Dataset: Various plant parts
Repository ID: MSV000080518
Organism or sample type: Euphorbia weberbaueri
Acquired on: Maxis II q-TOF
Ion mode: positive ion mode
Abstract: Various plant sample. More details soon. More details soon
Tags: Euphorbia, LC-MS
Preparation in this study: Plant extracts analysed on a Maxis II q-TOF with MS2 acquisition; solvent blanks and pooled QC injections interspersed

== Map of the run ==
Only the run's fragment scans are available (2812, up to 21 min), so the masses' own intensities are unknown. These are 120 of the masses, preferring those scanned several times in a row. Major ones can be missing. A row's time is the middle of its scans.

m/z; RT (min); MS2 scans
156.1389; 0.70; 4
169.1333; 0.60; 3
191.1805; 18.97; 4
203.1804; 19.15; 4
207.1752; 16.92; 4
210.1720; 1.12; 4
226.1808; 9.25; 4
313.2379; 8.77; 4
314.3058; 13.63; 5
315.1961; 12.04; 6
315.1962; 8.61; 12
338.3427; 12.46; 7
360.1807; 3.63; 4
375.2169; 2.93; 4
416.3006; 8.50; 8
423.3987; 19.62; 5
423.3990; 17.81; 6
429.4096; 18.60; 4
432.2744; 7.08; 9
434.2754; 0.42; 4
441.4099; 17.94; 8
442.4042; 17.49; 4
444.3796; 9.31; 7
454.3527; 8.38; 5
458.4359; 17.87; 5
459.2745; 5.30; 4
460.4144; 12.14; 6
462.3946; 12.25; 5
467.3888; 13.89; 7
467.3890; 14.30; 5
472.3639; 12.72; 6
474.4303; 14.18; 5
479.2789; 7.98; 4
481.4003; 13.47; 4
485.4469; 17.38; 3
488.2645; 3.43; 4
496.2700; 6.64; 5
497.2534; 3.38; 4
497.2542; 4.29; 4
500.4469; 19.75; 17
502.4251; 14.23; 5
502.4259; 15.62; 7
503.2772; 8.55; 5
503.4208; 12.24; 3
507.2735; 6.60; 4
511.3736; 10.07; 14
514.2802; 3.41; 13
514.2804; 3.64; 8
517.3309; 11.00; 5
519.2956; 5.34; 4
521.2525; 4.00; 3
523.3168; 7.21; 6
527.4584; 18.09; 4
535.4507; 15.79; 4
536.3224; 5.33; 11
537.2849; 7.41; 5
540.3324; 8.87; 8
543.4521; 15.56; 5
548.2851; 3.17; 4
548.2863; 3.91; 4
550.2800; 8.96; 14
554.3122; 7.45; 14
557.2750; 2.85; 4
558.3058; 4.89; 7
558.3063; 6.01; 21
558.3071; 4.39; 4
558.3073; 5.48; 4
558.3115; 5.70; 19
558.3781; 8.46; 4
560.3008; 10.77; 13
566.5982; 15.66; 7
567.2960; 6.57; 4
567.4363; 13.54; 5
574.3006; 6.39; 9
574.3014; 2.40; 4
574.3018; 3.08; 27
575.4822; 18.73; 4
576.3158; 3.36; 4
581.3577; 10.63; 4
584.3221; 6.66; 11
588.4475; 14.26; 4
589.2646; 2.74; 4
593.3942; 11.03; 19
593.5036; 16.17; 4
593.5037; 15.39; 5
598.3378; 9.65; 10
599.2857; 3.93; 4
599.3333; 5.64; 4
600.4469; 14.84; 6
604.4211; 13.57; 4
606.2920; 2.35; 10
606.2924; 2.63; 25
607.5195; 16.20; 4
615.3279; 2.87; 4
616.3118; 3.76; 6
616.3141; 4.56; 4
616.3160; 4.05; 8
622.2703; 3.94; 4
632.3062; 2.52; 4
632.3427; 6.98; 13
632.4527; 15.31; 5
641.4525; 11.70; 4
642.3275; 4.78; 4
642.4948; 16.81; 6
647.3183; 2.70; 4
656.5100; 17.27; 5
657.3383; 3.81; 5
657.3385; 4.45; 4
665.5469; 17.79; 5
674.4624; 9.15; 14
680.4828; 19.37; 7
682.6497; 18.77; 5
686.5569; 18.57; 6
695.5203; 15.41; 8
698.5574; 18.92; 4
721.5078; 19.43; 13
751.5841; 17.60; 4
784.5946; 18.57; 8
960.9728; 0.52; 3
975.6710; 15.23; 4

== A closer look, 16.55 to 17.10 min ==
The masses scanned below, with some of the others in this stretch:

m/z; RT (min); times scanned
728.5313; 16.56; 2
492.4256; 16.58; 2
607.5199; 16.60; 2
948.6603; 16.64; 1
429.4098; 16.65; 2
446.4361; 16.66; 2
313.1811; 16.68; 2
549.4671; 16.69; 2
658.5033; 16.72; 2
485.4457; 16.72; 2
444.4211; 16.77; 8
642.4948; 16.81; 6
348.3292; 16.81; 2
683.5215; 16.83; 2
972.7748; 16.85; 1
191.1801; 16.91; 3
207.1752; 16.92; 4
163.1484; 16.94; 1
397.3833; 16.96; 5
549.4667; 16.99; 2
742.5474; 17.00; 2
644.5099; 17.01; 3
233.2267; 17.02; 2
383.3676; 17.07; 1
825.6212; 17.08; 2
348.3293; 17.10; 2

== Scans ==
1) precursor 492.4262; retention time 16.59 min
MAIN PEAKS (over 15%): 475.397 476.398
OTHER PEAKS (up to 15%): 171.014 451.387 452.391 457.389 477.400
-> Losses from the precursor: NH3 to 475.397. Tentative formulas, best first: C27H58NO6+ 0.79. Top candidate: [M+NH4]+ of C27H54O6.

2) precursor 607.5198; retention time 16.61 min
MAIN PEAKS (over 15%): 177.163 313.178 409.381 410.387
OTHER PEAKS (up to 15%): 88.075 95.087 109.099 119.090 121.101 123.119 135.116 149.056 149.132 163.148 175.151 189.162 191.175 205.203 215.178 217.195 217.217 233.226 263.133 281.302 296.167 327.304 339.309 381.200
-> Fragments with one fitting formula: 95.087 C7H11+, 88.075 C4H10NO+. Tentative formulas, best first: C40H67N2O2+ 0.12.

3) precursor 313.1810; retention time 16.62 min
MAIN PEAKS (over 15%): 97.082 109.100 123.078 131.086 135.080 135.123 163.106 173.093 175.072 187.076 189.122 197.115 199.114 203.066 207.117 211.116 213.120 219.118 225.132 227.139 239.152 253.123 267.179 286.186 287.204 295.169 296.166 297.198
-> Losses from the precursor: H2O to 295.169. Best ion formula, uncertain: C20H25O3+.

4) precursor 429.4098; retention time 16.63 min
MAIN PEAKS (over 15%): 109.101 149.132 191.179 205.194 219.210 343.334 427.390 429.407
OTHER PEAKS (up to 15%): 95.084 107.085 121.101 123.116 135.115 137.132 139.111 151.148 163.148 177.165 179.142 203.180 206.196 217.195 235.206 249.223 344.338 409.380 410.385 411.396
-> Losses from the precursor: H2O to 411.396. The ion is C30H53O+. Confidence 0.99.

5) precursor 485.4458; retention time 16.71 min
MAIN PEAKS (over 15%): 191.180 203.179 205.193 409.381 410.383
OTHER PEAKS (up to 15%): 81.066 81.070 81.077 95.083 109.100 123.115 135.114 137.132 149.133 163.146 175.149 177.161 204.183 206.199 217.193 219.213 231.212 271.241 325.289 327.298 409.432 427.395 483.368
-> Best ion formula, uncertain: C32H57N2O+. Another ion of the same compound would help confirm this. Confidence 0.63.

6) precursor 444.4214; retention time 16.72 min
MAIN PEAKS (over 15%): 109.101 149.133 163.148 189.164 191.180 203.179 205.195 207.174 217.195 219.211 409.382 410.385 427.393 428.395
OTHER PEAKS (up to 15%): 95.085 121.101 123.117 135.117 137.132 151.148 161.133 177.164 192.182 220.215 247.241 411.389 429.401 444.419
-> Losses from the precursor: NH3 to 427.393, H2O + NH3 to 409.382. The ion is C30H54NO+. A better scan would help confirm this. Confidence 0.98.

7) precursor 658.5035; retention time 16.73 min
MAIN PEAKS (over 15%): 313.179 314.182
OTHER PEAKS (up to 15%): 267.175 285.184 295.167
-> Best ion formula, uncertain: C40H68NO6+. Confidence 0.51.

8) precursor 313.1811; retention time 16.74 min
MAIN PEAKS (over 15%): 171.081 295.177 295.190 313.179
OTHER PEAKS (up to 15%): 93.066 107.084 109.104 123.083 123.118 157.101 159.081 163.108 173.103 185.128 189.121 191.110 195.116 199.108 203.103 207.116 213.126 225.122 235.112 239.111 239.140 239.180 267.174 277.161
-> Losses from the precursor: 2 H2O to 277.161, CH2O2 to 267.174, C2H2O3 to 239.180. Best ion formula, uncertain: C20H25O3+. A better scan would help confirm this.

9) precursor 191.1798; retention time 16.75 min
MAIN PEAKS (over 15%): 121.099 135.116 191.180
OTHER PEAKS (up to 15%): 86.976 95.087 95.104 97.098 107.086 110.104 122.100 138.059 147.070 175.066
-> Losses from the precursor: C4H8 to 135.116. The ion is C14H23+. A better scan would help confirm this.

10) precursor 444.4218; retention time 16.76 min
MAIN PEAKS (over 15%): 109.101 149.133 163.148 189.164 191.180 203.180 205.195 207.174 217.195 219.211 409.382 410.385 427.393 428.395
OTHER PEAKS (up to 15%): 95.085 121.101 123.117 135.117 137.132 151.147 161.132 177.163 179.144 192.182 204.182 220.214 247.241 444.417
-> Losses from the precursor: NH3 to 427.393, H2O + NH3 to 409.382. The ion is C30H54NO+. A better scan would help confirm this. Confidence 0.98.

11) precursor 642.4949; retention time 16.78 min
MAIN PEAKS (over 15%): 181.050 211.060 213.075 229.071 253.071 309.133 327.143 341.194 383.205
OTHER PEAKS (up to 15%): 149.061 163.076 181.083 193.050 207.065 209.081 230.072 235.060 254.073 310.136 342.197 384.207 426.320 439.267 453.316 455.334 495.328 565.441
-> C36H68NO8+; most likely C36H64O8 as [M+NH4]+. No structure assigned. Confidence 0.80.

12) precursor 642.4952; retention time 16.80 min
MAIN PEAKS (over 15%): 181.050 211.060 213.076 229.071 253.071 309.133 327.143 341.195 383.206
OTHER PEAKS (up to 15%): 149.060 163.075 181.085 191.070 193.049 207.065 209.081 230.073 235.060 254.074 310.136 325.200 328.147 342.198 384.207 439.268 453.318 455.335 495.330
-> C36H68NO8+; most likely C36H64O8 as [M+NH4]+. No structure assigned. Confidence 0.80.

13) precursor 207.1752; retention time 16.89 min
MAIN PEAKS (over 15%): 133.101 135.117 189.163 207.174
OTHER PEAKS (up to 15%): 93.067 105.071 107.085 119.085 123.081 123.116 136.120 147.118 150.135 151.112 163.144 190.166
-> The ion is C14H23O+. Confidence 0.91.

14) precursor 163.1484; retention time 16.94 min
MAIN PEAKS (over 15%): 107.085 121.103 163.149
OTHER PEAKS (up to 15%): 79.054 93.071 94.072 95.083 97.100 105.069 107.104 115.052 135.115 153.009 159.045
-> The ion is C12H19+. Confidence 0.91.

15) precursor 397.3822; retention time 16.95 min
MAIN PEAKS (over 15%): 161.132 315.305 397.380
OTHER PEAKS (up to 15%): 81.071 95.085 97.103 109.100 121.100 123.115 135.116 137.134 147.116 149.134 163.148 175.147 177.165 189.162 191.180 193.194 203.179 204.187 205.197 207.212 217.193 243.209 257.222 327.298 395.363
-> Best ion formula, uncertain: C29H49+. Confidence 0.90.

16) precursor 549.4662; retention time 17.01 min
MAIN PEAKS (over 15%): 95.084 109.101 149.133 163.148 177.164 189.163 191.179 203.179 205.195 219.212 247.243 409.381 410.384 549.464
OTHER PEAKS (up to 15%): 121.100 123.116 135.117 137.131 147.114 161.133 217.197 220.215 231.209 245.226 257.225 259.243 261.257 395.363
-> C38H61O2+; most likely C38H60O2 as [M+H]+. No structure assigned. Confidence 0.92. Class: Prenol lipids.

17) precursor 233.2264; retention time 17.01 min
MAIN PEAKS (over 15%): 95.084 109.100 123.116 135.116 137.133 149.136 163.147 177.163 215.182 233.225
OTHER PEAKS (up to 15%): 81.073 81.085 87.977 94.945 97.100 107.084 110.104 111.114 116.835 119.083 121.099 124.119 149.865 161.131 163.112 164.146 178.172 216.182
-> The ion is C17H29+. Confidence 1.00.

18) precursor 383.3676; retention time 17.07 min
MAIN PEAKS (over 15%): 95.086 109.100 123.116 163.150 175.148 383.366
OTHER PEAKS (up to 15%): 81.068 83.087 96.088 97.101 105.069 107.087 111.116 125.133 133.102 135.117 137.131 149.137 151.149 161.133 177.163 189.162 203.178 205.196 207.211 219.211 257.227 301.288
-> Best ion formula, uncertain: C28H47+. Confidence 0.75.

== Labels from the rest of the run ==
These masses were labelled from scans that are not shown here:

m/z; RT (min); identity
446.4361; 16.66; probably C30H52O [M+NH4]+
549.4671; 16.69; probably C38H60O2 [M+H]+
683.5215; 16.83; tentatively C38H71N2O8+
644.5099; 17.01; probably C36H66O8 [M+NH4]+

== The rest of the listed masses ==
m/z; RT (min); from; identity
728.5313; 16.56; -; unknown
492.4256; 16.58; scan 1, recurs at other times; unknown (perhaps background, or a peak's tail)
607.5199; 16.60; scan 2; unknown
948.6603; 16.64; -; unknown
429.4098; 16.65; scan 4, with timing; probably [M+H]+ of the molecule that gives 446.4361 (C30H52O)
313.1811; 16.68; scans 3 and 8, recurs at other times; tentatively C20H25O3+ (perhaps background, or a peak's tail)
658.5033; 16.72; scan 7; tentatively C40H68NO6+
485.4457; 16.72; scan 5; tentatively C32H57N2O+
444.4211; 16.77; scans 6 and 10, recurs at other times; probably C30H54NO+ (perhaps background, or a peak's tail)
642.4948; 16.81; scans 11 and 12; probably C36H64O8 [M+NH4]+
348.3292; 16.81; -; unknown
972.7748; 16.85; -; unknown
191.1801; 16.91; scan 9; probably C14H23+
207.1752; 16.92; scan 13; C14H23O+
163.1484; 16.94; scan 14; C12H19+
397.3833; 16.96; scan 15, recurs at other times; tentatively C29H49+ (perhaps background, or a peak's tail)
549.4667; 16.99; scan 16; probably C38H60O2 [M+H]+
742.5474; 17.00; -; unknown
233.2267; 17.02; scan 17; C17H29+
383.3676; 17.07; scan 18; tentatively C28H47+
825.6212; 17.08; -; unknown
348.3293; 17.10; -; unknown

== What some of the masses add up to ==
- At 16.66 min, 2 masses probably come from one molecule, C30H52O: 446.4361 [M+NH4]+ and 429.4098 [M+H]+.